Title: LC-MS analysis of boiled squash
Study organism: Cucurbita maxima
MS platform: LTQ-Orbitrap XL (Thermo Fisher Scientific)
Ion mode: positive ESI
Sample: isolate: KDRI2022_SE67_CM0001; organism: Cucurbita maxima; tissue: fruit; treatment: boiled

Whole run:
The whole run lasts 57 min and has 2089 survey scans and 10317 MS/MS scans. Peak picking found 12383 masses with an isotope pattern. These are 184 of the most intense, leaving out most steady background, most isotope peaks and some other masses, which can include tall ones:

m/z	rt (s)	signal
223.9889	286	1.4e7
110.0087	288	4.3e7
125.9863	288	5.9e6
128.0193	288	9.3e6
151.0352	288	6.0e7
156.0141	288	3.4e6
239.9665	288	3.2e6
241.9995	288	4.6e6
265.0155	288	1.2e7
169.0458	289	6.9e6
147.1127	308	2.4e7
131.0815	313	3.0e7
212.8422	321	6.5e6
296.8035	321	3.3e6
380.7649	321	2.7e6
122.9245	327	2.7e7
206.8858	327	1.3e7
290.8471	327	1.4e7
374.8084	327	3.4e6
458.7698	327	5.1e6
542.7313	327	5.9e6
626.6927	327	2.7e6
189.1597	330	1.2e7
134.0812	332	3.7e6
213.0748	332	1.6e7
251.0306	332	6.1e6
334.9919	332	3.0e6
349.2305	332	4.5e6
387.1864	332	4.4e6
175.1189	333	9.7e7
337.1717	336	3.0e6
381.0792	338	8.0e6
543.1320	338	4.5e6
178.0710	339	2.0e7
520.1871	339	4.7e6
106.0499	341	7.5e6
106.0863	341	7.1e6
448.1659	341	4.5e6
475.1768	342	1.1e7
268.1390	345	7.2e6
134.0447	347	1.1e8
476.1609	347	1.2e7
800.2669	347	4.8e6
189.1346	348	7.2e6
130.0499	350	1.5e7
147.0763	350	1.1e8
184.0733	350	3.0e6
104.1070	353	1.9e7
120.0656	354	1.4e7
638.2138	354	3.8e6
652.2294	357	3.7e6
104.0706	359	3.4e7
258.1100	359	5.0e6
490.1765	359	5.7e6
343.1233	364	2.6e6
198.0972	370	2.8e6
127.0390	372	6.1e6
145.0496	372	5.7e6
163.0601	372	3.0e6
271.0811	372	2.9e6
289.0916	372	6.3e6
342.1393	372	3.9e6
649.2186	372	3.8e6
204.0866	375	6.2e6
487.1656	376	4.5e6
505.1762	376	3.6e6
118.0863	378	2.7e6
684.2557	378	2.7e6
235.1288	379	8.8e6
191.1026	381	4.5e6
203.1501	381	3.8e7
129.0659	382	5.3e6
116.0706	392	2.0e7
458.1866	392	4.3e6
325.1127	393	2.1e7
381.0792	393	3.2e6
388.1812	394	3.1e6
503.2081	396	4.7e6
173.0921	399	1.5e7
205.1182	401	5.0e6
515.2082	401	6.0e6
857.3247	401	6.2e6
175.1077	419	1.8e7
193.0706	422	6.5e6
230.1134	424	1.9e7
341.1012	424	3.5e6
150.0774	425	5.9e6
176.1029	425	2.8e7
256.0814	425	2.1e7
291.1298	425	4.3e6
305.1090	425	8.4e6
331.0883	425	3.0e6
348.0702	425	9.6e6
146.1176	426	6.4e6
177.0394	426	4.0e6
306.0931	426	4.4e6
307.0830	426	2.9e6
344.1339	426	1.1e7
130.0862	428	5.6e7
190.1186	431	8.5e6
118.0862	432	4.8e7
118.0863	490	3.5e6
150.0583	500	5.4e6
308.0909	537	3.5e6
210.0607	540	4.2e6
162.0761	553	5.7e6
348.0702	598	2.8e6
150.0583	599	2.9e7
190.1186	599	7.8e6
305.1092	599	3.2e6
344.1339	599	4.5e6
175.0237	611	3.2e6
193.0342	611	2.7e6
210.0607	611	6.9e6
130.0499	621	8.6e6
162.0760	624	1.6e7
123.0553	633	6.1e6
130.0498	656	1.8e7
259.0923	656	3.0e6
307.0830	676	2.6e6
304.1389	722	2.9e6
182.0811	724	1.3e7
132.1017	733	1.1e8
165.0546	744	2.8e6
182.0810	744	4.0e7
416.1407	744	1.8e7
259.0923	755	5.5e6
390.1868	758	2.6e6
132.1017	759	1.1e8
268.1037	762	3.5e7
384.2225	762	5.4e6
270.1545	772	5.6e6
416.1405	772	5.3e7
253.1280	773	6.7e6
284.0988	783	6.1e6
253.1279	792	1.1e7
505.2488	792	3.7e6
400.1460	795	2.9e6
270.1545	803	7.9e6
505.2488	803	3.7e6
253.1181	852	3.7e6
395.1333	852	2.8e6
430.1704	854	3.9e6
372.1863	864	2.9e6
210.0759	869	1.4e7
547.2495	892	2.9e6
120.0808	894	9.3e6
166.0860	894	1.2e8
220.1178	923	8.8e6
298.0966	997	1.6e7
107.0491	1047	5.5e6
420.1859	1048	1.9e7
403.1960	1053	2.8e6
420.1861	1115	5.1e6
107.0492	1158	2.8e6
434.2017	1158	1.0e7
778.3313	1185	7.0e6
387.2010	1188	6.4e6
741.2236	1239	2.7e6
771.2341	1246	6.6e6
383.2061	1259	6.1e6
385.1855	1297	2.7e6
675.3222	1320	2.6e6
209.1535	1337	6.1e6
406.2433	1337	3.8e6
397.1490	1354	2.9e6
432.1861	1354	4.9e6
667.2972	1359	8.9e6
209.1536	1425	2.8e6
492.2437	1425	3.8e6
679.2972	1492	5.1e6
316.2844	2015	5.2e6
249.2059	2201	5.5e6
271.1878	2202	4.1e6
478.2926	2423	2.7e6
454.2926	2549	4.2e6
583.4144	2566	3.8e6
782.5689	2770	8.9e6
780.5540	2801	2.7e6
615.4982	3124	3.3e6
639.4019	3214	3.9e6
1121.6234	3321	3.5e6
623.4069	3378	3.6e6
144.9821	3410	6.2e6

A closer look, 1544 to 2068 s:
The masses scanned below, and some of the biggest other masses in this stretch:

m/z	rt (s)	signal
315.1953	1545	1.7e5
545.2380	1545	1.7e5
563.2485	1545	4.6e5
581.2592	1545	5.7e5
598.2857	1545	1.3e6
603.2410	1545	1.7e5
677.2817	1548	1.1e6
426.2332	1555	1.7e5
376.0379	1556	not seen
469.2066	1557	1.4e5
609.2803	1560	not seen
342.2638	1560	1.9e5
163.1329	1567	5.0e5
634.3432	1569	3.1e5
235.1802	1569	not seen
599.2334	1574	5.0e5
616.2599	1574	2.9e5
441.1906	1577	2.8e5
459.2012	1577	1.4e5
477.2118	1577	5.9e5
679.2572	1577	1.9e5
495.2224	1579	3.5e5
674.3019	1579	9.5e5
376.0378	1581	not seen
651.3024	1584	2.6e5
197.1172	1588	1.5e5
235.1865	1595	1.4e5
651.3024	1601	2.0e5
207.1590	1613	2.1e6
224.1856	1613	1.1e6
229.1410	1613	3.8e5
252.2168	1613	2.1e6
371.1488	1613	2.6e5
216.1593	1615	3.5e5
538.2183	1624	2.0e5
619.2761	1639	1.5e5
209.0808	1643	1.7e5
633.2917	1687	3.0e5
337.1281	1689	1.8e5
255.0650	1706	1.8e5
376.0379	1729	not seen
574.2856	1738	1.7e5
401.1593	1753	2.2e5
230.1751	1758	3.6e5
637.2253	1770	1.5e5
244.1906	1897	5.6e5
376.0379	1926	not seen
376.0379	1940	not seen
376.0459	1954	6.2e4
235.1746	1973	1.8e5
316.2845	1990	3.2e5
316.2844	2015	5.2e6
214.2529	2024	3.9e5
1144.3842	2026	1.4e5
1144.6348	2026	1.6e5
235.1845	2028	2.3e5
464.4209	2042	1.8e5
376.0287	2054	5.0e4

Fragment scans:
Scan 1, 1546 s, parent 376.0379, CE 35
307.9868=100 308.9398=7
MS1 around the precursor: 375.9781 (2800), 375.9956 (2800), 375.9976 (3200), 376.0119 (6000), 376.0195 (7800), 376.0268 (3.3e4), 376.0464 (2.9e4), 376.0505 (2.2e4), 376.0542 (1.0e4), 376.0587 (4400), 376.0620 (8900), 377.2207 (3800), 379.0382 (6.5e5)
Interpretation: Likely Prochloraz, CCCN(CCOc1c(Cl)cc(Cl)cc1Cl)C(=O)n1ccnc1 (C15H16Cl3N3O2, [M+H]+). A better scan would help confirm this.
Possible structures for C15H16Cl3N3O2 [M+H]+ (probability):
0.82 Prochloraz, CCCN(CCOc1c(Cl)cc(Cl)cc1Cl)C(=O)n1ccnc1
0.18 none of these

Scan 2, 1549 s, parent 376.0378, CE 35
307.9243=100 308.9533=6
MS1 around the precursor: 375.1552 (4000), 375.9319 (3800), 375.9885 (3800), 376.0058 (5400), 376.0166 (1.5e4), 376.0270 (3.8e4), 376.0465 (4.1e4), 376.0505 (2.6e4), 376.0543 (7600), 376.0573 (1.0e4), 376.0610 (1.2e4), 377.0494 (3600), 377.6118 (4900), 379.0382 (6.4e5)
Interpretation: Composition C15H17Cl3N3O2+; not identified further. A better scan would help confirm this. Some main peaks are unassigned, so the spectrum may be mixed.

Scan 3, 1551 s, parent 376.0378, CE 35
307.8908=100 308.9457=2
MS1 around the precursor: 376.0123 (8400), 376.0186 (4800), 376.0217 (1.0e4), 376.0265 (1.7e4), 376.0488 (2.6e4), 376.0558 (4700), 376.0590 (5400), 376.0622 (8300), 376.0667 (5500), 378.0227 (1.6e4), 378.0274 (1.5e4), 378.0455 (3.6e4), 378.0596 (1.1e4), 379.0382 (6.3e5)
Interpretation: Composition C15H17Cl3N3O2+; not identified further. A better scan would help confirm this. Some main peaks are unassigned, so the spectrum may be mixed.

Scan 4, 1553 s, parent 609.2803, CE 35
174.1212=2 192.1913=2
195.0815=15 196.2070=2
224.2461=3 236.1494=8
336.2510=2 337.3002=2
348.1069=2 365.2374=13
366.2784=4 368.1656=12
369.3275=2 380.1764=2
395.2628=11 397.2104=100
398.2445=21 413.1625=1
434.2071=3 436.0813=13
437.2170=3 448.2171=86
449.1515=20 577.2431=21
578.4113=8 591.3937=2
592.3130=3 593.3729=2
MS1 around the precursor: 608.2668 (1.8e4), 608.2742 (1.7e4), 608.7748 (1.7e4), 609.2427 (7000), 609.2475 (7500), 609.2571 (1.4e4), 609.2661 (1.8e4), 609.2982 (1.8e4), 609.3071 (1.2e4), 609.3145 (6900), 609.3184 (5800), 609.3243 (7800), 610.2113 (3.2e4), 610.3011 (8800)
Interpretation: Best ion formula, uncertain: C33H41N2O9+.
Peak formulas, by exact mass:
449.1515 C21H25N2O9+
397.2104 C23H29N2O4+
368.1656 C25H22NO2+
366.2784 C25H36NO+
236.1494 C10H22NO5+
195.0815 C14H11O+

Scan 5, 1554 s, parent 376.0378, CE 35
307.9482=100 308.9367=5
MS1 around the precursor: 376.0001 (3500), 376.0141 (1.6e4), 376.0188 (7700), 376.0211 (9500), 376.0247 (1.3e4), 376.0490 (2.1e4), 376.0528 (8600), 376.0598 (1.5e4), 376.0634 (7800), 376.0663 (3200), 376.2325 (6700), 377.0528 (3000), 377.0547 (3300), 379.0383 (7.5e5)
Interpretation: Best ion formula, uncertain: C15H17Cl3N3O2+. A better scan would help confirm this. Some main peaks are unassigned, so the spectrum may be mixed.

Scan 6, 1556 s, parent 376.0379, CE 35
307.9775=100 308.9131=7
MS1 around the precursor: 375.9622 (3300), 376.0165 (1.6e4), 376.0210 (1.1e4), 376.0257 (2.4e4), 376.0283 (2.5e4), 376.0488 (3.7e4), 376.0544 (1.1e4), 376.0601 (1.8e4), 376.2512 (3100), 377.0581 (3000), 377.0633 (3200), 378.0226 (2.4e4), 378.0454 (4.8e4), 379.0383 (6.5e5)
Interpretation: Composition C15H17Cl3N3O2+; not identified further. A better scan would help confirm this.

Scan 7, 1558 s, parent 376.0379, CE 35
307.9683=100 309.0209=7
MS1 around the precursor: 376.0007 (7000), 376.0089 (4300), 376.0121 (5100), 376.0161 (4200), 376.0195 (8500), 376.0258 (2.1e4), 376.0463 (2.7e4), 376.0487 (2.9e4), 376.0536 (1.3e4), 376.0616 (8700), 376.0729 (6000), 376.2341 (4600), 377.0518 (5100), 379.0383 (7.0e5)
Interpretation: Likely Prochloraz, CCCN(CCOc1c(Cl)cc(Cl)cc1Cl)C(=O)n1ccnc1 (C15H16Cl3N3O2, [M+H]+). A better scan would help confirm this.
Peak formulas, by exact mass:
309.0209 C13H16Cl3O2+
Possible structures for C15H16Cl3N3O2 [M+H]+ (probability):
0.82 Prochloraz, CCCN(CCOc1c(Cl)cc(Cl)cc1Cl)C(=O)n1ccnc1
0.18 none of these

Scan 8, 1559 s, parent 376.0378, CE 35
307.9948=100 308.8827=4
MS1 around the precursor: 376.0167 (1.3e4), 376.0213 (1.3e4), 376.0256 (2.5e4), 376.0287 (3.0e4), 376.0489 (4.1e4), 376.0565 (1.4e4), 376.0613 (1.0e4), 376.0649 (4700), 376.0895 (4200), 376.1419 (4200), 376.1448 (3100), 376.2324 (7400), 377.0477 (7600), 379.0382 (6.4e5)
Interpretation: Composition C15H17Cl3N3O2+; not identified further. A better scan would help confirm this. Some main peaks are unassigned, so the spectrum may be mixed.

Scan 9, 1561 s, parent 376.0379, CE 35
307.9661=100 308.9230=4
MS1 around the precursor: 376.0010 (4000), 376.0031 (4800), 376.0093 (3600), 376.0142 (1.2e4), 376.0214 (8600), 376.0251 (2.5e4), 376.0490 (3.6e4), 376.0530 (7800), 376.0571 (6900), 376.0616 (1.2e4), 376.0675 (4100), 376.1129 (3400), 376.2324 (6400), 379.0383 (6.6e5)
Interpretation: Tentatively Prochloraz, CCCN(CCOc1c(Cl)cc(Cl)cc1Cl)C(=O)n1ccnc1 (C15H16Cl3N3O2, [M+H]+). Class: Phenol ethers. A better scan would help confirm this.
Possible structures for C15H16Cl3N3O2 [M+H]+ (probability):
0.69 Prochloraz, CCCN(CCOc1c(Cl)cc(Cl)cc1Cl)C(=O)n1ccnc1
0.31 none of these

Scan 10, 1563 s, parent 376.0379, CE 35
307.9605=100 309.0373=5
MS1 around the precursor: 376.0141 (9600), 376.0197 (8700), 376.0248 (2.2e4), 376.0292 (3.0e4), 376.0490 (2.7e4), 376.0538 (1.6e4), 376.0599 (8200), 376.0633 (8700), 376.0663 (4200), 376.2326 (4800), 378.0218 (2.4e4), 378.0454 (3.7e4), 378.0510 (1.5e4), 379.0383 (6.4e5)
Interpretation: Composition C15H17Cl3N3O2+; not identified further. A better scan would help confirm this. Some main peaks are unassigned, so the spectrum may be mixed.

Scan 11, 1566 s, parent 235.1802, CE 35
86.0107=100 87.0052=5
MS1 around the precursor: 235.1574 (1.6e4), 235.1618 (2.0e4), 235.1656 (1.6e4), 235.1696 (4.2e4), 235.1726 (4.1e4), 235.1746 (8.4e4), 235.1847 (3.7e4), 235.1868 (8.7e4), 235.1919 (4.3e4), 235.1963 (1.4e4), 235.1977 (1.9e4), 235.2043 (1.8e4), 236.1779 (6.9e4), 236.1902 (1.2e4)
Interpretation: Best ion formula, uncertain: C14H23N2O+. Some main peaks are unassigned, so the spectrum may be mixed.

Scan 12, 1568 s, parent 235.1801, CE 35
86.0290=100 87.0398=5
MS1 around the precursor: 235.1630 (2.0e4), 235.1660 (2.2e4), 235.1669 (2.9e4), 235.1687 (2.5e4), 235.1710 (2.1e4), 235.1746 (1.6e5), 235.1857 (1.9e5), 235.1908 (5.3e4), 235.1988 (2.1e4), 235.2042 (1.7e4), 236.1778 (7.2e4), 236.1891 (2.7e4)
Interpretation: Best ion formula, uncertain: C14H23N2O+. Some main peaks are unassigned, so the spectrum may be mixed.

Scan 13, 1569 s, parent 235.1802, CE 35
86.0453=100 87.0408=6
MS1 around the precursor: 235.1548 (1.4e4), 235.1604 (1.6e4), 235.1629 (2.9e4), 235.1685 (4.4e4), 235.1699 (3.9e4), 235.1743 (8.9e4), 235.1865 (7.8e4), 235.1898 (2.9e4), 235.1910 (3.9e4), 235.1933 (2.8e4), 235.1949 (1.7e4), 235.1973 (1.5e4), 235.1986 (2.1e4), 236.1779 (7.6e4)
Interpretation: Best ion formula, uncertain: C14H23N2O+. Some main peaks are unassigned, so the spectrum may be mixed.

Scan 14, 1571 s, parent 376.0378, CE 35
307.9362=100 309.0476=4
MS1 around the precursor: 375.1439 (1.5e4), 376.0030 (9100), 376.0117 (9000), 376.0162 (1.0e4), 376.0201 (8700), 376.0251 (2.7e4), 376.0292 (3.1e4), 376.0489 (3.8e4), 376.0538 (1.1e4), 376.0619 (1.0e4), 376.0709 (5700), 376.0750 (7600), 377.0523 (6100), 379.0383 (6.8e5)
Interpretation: Best ion formula, uncertain: C15H17Cl3N3O2+. A better scan would help confirm this. Some main peaks are unassigned, so the spectrum may be mixed.

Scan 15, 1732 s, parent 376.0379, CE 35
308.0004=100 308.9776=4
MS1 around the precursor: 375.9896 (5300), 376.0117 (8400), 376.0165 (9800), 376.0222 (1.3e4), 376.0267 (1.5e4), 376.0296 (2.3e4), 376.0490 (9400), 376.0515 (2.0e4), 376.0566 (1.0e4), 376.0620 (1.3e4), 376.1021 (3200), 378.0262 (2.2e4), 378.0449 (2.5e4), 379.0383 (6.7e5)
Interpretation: Likely Prochloraz, CCCN(CCOc1c(Cl)cc(Cl)cc1Cl)C(=O)n1ccnc1 (C15H16Cl3N3O2, [M+H]+).
Peak formulas, by exact mass:
308.9776 C14H8Cl3N2+
308.0004 C12H13Cl3NO2+ (piece *C(=O)N(CCC)CCOc1c(Cl)cc(Cl)cc1Cl)
Possible structures for C15H16Cl3N3O2 [M+H]+ (probability):
0.85 Prochloraz, CCCN(CCOc1c(Cl)cc(Cl)cc1Cl)C(=O)n1ccnc1
0.15 none of these

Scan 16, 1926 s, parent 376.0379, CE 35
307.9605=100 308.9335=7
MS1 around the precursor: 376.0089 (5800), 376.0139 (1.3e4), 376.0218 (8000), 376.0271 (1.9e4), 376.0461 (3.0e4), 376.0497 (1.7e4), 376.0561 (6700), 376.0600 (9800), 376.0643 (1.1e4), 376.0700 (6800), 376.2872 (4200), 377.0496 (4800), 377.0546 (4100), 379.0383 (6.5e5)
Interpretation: Best ion formula, uncertain: C15H17Cl3N3O2+. A better scan would help confirm this. Some main peaks are unassigned, so the spectrum may be mixed.

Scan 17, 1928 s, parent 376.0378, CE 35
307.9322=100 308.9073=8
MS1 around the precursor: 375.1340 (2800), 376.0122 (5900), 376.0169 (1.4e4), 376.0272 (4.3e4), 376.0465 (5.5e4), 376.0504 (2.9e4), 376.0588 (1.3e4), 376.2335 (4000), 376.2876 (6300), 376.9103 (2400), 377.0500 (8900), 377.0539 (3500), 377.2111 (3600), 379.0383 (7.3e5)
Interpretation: Composition C15H17Cl3N3O2+; not identified further. A better scan would help confirm this. Some main peaks are unassigned, so the spectrum may be mixed.

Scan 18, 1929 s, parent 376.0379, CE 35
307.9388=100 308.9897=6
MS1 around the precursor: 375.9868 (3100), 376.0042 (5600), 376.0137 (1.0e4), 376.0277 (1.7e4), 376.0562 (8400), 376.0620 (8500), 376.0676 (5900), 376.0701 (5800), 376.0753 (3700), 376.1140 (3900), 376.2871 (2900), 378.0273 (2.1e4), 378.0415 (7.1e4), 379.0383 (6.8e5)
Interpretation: Composition C15H17Cl3N3O2+; not identified further. A better scan would help confirm this. Some main peaks are unassigned, so the spectrum may be mixed.

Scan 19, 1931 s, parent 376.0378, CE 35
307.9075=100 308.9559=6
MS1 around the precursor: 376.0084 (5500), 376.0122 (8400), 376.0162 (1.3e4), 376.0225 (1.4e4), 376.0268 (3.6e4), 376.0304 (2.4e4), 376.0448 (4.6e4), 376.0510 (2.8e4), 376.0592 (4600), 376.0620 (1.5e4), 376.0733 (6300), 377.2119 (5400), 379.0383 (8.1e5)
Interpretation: Composition C15H17Cl3N3O2+; not identified further. A better scan would help confirm this. Some main peaks are unassigned, so the spectrum may be mixed.

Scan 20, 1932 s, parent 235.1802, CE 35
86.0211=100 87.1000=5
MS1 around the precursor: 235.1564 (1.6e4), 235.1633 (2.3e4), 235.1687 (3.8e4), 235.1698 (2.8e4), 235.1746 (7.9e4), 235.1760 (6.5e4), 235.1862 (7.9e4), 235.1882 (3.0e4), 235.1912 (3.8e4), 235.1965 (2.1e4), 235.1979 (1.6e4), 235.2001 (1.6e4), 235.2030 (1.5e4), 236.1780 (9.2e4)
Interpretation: Best ion formula, uncertain: C14H23N2O+. Some main peaks are unassigned, so the spectrum may be mixed.

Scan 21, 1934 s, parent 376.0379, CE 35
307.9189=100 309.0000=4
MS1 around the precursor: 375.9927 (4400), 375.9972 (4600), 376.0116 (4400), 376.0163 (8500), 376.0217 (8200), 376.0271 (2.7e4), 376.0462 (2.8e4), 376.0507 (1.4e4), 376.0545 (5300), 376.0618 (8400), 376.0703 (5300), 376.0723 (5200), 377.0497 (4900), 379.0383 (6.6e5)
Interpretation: Composition C15H17Cl3N3O2+; not identified further. A better scan would help confirm this. Some main peaks are unassigned, so the spectrum may be mixed.

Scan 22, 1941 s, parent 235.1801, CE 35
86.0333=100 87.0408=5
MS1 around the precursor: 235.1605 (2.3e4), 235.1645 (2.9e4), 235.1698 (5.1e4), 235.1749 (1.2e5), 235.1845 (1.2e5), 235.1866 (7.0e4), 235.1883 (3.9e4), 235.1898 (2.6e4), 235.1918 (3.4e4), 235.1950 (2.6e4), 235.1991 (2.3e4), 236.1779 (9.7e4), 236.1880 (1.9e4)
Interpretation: Best ion formula, uncertain: C14H23N2O+. Some main peaks are unassigned, so the spectrum may be mixed.

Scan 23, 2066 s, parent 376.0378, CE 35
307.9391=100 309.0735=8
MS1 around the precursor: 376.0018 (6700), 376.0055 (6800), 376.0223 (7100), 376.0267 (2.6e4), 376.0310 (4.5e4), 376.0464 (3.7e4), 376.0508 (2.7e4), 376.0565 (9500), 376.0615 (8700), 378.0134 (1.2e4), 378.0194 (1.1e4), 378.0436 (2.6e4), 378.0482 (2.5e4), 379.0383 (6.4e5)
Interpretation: Composition C15H17Cl3N3O2+; not identified further. A better scan would help confirm this. Some main peaks are unassigned, so the spectrum may be mixed.

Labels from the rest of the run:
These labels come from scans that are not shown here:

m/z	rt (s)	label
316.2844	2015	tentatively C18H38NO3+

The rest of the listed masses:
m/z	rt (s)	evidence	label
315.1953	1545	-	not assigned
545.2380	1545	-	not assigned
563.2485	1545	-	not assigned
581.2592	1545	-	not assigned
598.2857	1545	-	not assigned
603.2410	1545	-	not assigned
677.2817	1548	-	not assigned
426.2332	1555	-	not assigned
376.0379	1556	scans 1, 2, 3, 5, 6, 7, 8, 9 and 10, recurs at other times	likely Prochloraz, C15H16Cl3N3O2 [M+H]+ (not in the survey scan, so doubtful) (perhaps background, or a peak's tail)
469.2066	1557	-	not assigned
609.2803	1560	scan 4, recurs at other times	tentatively C33H41N2O9+ (not in the survey scan, so doubtful) (perhaps background, or a peak's tail)
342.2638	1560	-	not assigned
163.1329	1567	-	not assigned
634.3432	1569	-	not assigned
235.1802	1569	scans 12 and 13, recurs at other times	tentatively C14H23N2O+ (the spectrum may be mixed) (not in the survey scan, so doubtful) (perhaps background, or a peak's tail)
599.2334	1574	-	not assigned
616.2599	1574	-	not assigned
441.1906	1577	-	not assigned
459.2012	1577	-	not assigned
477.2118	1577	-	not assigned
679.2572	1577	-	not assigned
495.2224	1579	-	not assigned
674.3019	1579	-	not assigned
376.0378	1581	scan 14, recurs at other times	tentatively C15H17Cl3N3O2+ (the spectrum may be mixed) (not in the survey scan, so doubtful) (perhaps background, or a peak's tail)
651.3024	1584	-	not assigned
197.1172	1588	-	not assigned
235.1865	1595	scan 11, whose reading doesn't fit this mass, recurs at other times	not assigned (perhaps background, or a peak's tail)
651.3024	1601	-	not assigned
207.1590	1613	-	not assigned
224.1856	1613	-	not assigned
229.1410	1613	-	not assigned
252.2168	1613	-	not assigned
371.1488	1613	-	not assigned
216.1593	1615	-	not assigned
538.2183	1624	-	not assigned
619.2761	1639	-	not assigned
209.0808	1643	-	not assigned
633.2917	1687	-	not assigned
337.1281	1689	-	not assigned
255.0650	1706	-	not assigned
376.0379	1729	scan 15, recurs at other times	likely Prochloraz, C15H16Cl3N3O2 [M+H]+ (not in the survey scan, so doubtful) (perhaps background, or a peak's tail)
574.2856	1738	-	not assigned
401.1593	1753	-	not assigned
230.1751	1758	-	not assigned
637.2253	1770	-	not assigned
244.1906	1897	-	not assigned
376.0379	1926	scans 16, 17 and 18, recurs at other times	tentatively C15H17Cl3N3O2+ (the spectrum may be mixed) (not in the survey scan, so doubtful) (perhaps background, or a peak's tail)
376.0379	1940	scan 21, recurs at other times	probably C15H17Cl3N3O2+ (the spectrum may be mixed) (not in the survey scan, so doubtful) (perhaps background, or a peak's tail)
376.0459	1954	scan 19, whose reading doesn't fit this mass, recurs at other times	not assigned (perhaps background, or a peak's tail)
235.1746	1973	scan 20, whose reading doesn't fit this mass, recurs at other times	not assigned (perhaps background, or a peak's tail)
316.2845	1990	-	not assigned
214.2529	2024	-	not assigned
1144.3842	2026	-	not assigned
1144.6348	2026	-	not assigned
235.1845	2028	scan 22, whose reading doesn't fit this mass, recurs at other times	not assigned (perhaps background, or a peak's tail)
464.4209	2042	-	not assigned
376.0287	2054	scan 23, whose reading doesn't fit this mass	not assigned